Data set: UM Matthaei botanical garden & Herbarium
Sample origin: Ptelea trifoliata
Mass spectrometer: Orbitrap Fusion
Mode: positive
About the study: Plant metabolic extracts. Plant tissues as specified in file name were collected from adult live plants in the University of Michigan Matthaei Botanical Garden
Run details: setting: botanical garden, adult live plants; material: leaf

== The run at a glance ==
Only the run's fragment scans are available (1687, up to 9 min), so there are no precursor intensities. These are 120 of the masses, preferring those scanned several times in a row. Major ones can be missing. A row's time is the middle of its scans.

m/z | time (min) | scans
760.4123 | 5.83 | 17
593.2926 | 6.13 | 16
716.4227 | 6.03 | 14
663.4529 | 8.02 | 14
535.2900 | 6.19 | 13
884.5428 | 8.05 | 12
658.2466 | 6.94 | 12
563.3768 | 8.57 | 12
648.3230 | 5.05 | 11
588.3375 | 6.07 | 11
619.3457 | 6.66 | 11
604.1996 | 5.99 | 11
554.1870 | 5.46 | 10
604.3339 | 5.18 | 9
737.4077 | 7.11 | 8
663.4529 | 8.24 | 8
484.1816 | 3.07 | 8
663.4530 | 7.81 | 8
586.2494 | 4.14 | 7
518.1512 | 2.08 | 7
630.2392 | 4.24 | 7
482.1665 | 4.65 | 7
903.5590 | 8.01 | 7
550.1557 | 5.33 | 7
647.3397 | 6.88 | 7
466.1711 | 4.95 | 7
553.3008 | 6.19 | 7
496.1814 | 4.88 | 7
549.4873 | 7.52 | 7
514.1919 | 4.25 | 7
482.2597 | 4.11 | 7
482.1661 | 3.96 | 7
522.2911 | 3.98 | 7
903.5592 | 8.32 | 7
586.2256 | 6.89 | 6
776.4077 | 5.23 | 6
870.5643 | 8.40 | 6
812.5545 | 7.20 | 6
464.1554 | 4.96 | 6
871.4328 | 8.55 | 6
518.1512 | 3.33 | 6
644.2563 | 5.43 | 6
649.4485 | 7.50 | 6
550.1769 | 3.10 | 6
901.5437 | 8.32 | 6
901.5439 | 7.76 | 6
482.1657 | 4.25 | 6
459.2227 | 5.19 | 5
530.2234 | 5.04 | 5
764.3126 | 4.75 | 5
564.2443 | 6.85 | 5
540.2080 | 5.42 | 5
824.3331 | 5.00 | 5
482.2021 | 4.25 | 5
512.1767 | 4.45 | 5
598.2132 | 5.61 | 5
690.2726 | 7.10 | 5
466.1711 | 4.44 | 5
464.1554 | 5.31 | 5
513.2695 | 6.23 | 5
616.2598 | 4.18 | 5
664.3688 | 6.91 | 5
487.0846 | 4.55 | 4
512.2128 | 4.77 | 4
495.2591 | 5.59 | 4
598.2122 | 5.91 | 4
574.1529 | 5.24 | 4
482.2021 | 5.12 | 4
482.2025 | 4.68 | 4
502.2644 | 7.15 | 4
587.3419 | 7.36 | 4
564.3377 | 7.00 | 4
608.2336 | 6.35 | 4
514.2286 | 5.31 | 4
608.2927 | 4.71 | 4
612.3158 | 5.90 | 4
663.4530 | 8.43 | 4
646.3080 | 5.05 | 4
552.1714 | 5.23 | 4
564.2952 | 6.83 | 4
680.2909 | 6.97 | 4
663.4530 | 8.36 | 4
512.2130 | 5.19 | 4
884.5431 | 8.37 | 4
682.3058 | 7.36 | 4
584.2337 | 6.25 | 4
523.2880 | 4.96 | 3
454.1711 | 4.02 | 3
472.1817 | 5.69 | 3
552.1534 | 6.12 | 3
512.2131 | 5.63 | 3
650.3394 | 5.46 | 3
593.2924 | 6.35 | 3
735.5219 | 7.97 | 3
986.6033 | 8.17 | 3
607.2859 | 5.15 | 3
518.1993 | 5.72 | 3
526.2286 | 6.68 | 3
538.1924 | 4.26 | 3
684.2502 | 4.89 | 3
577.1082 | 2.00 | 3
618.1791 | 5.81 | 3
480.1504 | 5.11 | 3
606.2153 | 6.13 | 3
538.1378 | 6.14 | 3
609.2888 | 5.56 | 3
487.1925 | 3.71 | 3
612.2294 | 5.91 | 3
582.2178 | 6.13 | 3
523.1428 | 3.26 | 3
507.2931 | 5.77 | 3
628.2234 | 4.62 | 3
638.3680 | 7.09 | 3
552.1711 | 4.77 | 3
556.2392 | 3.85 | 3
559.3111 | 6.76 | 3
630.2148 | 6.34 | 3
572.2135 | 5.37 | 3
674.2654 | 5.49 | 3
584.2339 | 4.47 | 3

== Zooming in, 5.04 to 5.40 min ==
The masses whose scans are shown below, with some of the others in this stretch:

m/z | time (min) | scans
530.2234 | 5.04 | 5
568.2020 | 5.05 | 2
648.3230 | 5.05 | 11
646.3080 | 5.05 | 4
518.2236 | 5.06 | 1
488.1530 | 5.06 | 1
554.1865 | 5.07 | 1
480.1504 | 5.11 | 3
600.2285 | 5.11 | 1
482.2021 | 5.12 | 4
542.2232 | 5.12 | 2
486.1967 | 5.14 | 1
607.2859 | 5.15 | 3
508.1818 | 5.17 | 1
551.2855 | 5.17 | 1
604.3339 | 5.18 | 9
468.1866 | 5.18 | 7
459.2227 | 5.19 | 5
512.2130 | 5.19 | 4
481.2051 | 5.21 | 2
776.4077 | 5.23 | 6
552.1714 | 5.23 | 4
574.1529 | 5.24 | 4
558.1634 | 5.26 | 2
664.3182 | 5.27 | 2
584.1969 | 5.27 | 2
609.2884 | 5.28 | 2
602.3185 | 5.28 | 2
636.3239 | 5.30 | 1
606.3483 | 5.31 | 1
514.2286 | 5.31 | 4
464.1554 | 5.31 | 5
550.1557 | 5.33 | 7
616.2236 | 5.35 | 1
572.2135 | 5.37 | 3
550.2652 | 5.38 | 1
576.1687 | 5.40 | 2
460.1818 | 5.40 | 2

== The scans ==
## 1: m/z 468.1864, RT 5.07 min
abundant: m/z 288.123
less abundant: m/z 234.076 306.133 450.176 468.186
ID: C22H30NO10+; most likely C22H29NO10 as [M+H]+. No structure assigned. Class: Quinolines and derivatives.
Peaks: 468.186 C22H30NO10+ precursor; 450.176 C22H28NO9+ loss of H2O; 306.133 C16H20NO5+ loss of C6H10O5; 288.123 C16H18NO4+ loss of C6H12O6; 234.076 C12H12NO4+

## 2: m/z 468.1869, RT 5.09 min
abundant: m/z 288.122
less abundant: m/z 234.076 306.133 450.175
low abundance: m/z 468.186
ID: C22H30NO10+; most likely C22H29NO10 as [M+H]+. No structure assigned.
Peaks: 468.186 C22H30NO10+ precursor; 450.175 C22H28NO9+ loss of H2O; 306.133 C16H20NO5+ loss of C6H10O5; 288.122 C16H18NO4+ loss of C6H12O6; 234.076 C12H12NO4+

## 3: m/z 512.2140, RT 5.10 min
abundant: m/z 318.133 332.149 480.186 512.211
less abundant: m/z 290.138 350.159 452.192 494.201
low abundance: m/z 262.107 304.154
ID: C24H34NO11+; most likely C24H33NO11 as [M+H]+. No structure assigned.
Peaks: 512.211 C24H34NO11+ precursor; 494.201 C24H32NO10+ loss of H2O; 480.186 C23H30NO10+ loss of CH4O; 452.192 C22H30NO9+ loss of C2H4O2; 350.159 C18H24NO6+ loss of C6H10O5; 332.149 C18H22NO5+ loss of C6H12O6; 318.133 C17H20NO5+ loss of C7H14O6; 290.138 C16H20NO4+

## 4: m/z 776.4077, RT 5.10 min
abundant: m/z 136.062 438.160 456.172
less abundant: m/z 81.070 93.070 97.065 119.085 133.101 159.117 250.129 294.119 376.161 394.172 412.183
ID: Fragments with one fitting formula: 159.117 C12H15+, 133.101 C10H13+, 119.085 C9H11+, 97.065 C6H9O+, 93.070 C7H9+, 81.070 C6H9+.

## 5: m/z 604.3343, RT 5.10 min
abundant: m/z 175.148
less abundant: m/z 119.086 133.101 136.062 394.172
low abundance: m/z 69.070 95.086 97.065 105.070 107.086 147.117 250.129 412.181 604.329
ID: Ion formula probably C30H46N5O8+.
Peaks: 604.329 C30H46N5O8+ precursor; 412.181 C17H26N5O7+ loss of C13H20O; 394.172 C17H24N5O6+; 175.148 C13H19+; 136.062 C5H6N5+; 133.101 C10H13+; 119.086 C9H11+

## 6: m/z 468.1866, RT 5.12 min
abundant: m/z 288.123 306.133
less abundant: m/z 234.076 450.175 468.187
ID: C22H30NO10+; most likely C22H29NO10 as [M+H]+. No structure assigned. Class: Quinolines and derivatives.
Peaks: 468.187 C22H30NO10+ precursor; 450.175 C22H28NO9+ loss of H2O; 306.133 C16H20NO5+ loss of C6H10O5; 288.123 C16H18NO4+ loss of C6H12O6; 234.076 C12H12NO4+

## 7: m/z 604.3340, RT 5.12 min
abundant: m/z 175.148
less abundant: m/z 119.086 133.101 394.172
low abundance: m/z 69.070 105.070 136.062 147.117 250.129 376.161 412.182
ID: Ion formula probably C30H46N5O8+.
Peaks: 394.172 C17H24N5O6+; 175.148 C13H19+; 133.101 C10H13+; 119.086 C9H11+

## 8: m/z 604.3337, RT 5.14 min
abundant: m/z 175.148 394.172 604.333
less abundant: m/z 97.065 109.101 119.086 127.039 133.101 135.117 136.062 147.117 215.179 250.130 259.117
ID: Formula candidates: C29H50NO12+, score 0.66. Assuming C29H50NO12+: fragments: 394.172 C16H28NO10+, 259.117 C12H19O6+, 250.130 C10H20NO6+, 215.179 C16H23+, 175.148 C13H19+, 147.117 C11H15+, 135.117 C10H15+, 133.101 C10H13+, 127.039 C6H7O3+, 119.086 C9H11+, 109.101 C8H13+, 97.065 C6H9O+.

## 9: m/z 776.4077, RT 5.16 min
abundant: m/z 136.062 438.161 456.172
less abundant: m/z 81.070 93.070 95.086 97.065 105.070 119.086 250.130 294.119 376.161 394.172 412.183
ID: Fragments with one fitting formula: 119.086 C9H11+, 105.070 C8H9+, 97.065 C6H9O+, 95.086 C7H11+, 93.070 C7H9+, 81.070 C6H9+.

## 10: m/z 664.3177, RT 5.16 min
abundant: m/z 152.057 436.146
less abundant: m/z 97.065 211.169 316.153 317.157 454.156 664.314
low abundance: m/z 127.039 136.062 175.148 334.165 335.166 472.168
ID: Ion formula probably C30H50NO15+. A better scan would help confirm this.

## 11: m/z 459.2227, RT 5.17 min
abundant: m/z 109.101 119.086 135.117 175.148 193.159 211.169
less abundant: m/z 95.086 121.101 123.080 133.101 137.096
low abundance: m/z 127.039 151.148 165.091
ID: Tentatively CC1=CC(=O)CC(C)(C)C1CCC(C)OC1OC(COC(=O)CC(=O)O)C(O)C(O)C1O or a related isomer (C22H34O10, [M+H]+). Class: Fatty Acyls.
Peaks: 211.169 C13H23O2+; 193.159 C13H21O+; 175.148 C13H19+; 165.091 C10H13O2+; 151.148 C11H19+; 137.096 C9H13O+; 135.117 C10H15+; 133.101 C10H13+; 127.039 C6H7O3+; 123.080 C8H11O+; 121.101 C9H13+; 119.086 C9H11+; 109.101 C8H13+; 95.086 C7H11+

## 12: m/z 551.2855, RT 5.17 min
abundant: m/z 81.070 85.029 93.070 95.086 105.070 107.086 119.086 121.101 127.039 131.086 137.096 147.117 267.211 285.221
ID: Ion formula probably C29H43O10+.
Peaks: 285.221 C20H29O+; 267.211 C20H27+; 147.117 C11H15+; 137.096 C9H13O+; 131.086 C10H11+; 127.039 C6H7O3+; 121.101 C9H13+; 119.086 C9H11+; 107.086 C8H11+; 105.070 C8H9+; 95.086 C7H11+; 93.070 C7H9+; 85.029 C4H5O2+; 81.070 C6H9+

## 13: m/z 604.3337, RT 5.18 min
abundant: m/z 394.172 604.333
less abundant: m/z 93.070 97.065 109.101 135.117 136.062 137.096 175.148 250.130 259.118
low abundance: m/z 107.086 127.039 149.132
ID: Formula candidates: C29H50NO12+, score 0.69. Assuming C29H50NO12+: peaks explained: 394.172 C16H28NO10+, 259.118 C12H19O6+, 250.130 C10H20NO6+, 175.148 C13H19+, 149.132 C11H17+, 137.096 C9H13O+, 135.117 C10H15+, 127.039 C6H7O3+, 109.101 C8H13+, 107.086 C8H11+, 97.065 C6H9O+, 93.070 C7H9+.

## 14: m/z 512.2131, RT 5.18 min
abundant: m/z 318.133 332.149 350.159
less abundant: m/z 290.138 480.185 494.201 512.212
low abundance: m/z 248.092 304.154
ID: Composition C24H34NO11+; not identified further.
Peaks: 512.212 C24H34NO11+ precursor; 494.201 C24H32NO10+ loss of H2O; 480.185 C23H30NO10+ loss of CH4O; 350.159 C18H24NO6+ loss of C6H10O5; 332.149 C18H22NO5+ loss of C6H12O6; 318.133 C17H20NO5+ loss of C7H14O6; 290.138 C16H20NO4+

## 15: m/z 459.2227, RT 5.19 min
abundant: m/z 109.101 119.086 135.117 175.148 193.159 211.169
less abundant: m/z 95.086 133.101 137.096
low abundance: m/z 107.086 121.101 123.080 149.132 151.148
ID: Tentatively CC1=CC(=O)CC(C)(C)C1CCC(C)OC1OC(COC(=O)CC(=O)O)C(O)C(O)C1O or a related isomer (C22H34O10, [M+H]+).
Peaks: 211.169 C13H23O2+; 193.159 C13H21O+; 175.148 C13H19+; 151.148 C11H19+; 137.096 C9H13O+; 135.117 C10H15+; 133.101 C10H13+; 121.101 C9H13+; 119.086 C9H11+; 109.101 C8H13+; 95.086 C7H11+

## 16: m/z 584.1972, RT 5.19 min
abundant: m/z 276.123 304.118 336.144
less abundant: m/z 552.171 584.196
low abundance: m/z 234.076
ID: Ion formula probably C26H34NO14+.
Peaks: 584.196 C26H34NO14+ precursor; 552.171 C25H30NO13+ loss of CH4O; 336.144 C17H22NO6+; 304.118 C16H18NO5+; 276.123 C15H18NO4+

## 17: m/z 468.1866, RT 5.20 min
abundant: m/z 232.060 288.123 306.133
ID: Composition C22H30NO10+; not identified further.
Peaks: 306.133 C16H20NO5+ loss of C6H10O5; 288.123 C16H18NO4+ loss of C6H12O6; 232.060 C12H10NO4+

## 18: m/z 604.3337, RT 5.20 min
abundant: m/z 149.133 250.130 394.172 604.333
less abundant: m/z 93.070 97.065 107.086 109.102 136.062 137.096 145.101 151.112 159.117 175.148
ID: Formula candidates: C29H50NO12+, score 0.64. Assuming C29H50NO12+: assigned ions: 394.172 C16H28NO10+, 250.130 C10H20NO6+, 175.148 C13H19+, 159.117 C12H15+, 151.112 C10H15O+, 149.133 C11H17+, 145.101 C11H13+, 137.096 C9H13O+, 109.102 C8H13+, 107.086 C8H11+, 97.065 C6H9O+, 93.070 C7H9+.

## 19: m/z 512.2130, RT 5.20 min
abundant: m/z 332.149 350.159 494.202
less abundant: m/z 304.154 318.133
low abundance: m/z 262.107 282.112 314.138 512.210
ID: C24H34NO11+; most likely C24H33NO11 as [M+H]+. No structure assigned.
Peaks: 512.210 C24H34NO11+ precursor; 494.202 C24H32NO10+ loss of H2O; 350.159 C18H24NO6+ loss of C6H10O5; 332.149 C18H22NO5+ loss of C6H12O6; 318.133 C17H20NO5+ loss of C7H14O6; 304.154 C17H22NO4+; 262.107 C14H16NO4+

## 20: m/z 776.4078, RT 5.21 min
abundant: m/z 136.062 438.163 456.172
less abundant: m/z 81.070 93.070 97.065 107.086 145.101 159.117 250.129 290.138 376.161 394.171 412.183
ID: Fragments with one fitting formula: 159.117 C12H15+, 145.101 C11H13+, 107.086 C8H11+, 97.065 C6H9O+, 93.070 C7H9+, 81.070 C6H9+.

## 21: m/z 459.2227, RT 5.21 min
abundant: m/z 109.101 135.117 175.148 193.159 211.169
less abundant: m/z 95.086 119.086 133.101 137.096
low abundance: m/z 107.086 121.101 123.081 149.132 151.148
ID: Tentatively CC1=CC(=O)CC(C)(C)C1CCC(C)OC1OC(COC(=O)CC(=O)O)C(O)C(O)C1O or a related isomer (C22H34O10, [M+H]+). Class: Fatty Acyls.
Peaks: 211.169 C13H23O2+; 193.159 C13H21O+; 175.148 C13H19+; 151.148 C11H19+; 137.096 C9H13O+; 135.117 C10H15+; 133.101 C10H13+; 123.081 C8H11O+; 121.101 C9H13+; 119.086 C9H11+; 109.101 C8H13+; 95.086 C7H11+

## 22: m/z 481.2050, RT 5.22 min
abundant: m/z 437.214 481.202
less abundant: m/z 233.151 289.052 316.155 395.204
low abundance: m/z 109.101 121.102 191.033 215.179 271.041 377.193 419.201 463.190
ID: Comes out with scan 11, and together they fit one molecule, C22H34O10, as [M+H]+ there and [M+Na]+ here. That would make the ion C22H34NaO10+.
Peaks: 481.202 C22H34NaO10+ precursor; 437.214 C21H34NaO8+ loss of CO2; 395.204 C19H32NaO7+ loss of C3H2O3; 377.193 C19H30NaO6+ loss of C3H4O4; 289.052 C9H14NaO9+ loss of C13H20O; 233.151 C13H22NaO2+; 215.179 C16H23+; 121.102 C9H13+; 109.101 C8H13+
Candidates for C22H34O10 [M+Na]+, with the chance of each: 0.10 CC1=CC(O)CC(C)(C)C1C=CC(C)OC1OC(COC(=O)CC(=O)O)C(O)C(O)C1O (in silico); 0.04 CC1=C(C=CC(C)O)C(C)(C)CC(OC2OC(COC(=O)CC(=O)O)C(O)C(O)C2O)C1 (in silico); 0.86 not listed

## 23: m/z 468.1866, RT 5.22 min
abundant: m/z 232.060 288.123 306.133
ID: Composition C22H30NO10+; not identified further.
Peaks: 306.133 C16H20NO5+ loss of C6H10O5; 288.123 C16H18NO4+ loss of C6H12O6; 232.060 C12H10NO4+

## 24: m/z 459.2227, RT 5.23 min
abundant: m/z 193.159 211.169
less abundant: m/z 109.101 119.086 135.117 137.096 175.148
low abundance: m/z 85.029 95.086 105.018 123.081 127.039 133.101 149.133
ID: Tentatively CC1=CC(=O)CC(C)(C)C1CCC(C)OC1OC(COC(=O)CC(=O)O)C(O)C(O)C1O or a related isomer (C22H34O10, [M+H]+). Class: Fatty Acyls.
Peaks: 211.169 C13H23O2+; 193.159 C13H21O+; 175.148 C13H19+; 137.096 C9H13O+; 135.117 C10H15+; 127.039 C6H7O3+; 119.086 C9H11+; 109.101 C8H13+; 85.029 C4H5O2+

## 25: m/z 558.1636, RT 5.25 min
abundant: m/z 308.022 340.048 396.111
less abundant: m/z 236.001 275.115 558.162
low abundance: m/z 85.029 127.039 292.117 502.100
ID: Formula candidates: C24H32NO12S+, score 0.84. Assuming C24H32NO12S+: peaks explained: 502.100 C20H24NO12S+, 396.111 C18H22NO7S+, 340.048 C14H14NO7S+, 308.022 C13H10NO6S+, 236.001 C10H6NO4S+, 85.029 C4H5O2+. Neutral losses: C6H10O5 to 396.111.

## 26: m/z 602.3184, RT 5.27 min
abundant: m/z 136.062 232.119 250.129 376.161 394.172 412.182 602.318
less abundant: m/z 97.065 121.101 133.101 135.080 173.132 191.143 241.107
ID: Ion formula probably C29H48NO12+. A better scan would help confirm this.
Peaks: 602.318 C29H48NO12+ precursor; 412.182 C16H30NO11+ loss of C13H18O; 394.172 C16H28NO10+; 376.161 C16H26NO9+; 250.129 C10H20NO6+; 241.107 C12H17O5+; 232.119 C10H18NO5+; 191.143 C13H19O+; 173.132 C13H17+; 135.080 C9H11O+; 133.101 C10H13+; 121.101 C9H13+; 97.065 C6H9O+

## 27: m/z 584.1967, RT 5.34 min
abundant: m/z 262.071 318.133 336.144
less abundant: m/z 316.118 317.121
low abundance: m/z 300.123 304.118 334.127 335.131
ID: Ion formula probably C26H34NO14+.
Peaks: 336.144 C17H22NO6+; 318.133 C17H20NO5+; 317.121 C24H15N+•; 316.118 C17H18NO5+; 304.118 C16H18NO5+; 262.071 C13H12NO5+

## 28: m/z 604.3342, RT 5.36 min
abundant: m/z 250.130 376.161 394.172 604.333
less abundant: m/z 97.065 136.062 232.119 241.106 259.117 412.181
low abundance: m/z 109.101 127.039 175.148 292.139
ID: Composition C29H50NO12+; not identified further. Another ion of the same compound would help confirm this.
Peaks: 604.333 C29H50NO12+ precursor; 412.181 C16H30NO11+ loss of C13H20O; 394.172 C16H28NO10+; 376.161 C16H26NO9+; 292.139 C12H22NO7+; 259.117 C12H19O6+; 250.130 C10H20NO6+; 241.106 C12H17O5+; 232.119 C10H18NO5+; 175.148 C13H19+; 127.039 C6H7O3+; 109.101 C8H13+; 97.065 C6H9O+

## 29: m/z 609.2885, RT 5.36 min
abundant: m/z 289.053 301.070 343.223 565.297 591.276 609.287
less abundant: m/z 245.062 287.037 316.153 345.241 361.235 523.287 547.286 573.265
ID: C29H46NaO12+; most likely C29H46O12 as [M+Na]+. No structure assigned. Class: Prenol lipids.
Peaks: 609.287 C29H46NaO12+ precursor; 591.276 C29H44NaO11+ loss of H2O; 565.297 C28H46NaO10+ loss of CO2; 547.286 C28H44NaO9+ loss of CH2O3; 523.287 C26H44NaO9+ loss of C3H2O3; 361.235 C20H34NaO4+; 343.223 C20H32NaO3+; 289.053 C9H14NaO9+; 287.037 C9H12NaO9+; 245.062 C8H14NaO7+

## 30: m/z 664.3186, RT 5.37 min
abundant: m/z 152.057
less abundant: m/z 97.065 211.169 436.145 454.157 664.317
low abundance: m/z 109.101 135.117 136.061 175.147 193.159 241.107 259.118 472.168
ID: Ion formula probably C30H50NO15+. A better scan would help confirm this.

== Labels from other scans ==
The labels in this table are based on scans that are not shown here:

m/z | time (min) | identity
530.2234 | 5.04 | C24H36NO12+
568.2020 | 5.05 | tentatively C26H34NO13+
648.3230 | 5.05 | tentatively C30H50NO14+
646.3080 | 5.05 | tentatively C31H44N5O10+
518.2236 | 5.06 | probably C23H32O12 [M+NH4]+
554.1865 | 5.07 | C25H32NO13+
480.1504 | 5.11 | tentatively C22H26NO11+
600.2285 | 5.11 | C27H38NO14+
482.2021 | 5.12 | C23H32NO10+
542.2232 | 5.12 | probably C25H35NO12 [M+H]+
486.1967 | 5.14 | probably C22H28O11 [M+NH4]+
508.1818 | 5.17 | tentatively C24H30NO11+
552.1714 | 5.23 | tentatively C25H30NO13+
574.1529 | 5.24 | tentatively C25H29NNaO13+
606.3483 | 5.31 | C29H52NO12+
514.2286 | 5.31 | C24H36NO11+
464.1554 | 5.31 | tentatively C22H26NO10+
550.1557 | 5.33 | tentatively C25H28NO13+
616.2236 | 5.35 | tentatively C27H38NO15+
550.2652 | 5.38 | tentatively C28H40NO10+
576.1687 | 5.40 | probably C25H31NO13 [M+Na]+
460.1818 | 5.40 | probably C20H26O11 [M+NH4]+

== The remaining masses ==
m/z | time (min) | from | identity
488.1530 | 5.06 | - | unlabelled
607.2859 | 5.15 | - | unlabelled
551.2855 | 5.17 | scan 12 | tentatively C29H43O10+
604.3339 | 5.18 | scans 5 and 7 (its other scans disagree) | tentatively C30H46N5O8+
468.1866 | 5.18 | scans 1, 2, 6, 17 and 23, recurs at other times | probably C22H29NO10 [M+H]+ (perhaps background, or a peak's tail)
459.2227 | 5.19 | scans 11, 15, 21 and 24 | tentatively CC1=CC(=O)CC(C)(C)C1CCC(C)OC1OC(COC(=O)CC(=O)O)C(O)C(O)C1O or an isomer, C22H34O10 [M+H]+
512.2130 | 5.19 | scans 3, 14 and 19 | probably C24H33NO11 [M+H]+
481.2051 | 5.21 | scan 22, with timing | probably [M+Na]+ of the molecule that gives 459.2227 (C22H34O10)
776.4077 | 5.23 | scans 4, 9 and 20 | unlabelled
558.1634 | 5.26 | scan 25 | unlabelled
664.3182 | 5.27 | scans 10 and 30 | tentatively C30H50NO15+
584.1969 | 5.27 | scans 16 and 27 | tentatively C26H34NO14+
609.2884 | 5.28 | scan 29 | probably C29H46O12 [M+Na]+
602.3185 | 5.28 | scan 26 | tentatively C29H48NO12+
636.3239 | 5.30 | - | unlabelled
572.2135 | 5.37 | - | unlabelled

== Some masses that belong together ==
- At 5.19 min, 2 masses probably come from one molecule, tentatively CC1=CC(=O)CC(C)(C)C1CCC(C)OC1OC(COC(=O)CC(=O)O)C(O)C(O)C1O or an isomer (C22H34O10): 459.2227 [M+H]+ and 481.2051 [M+Na]+.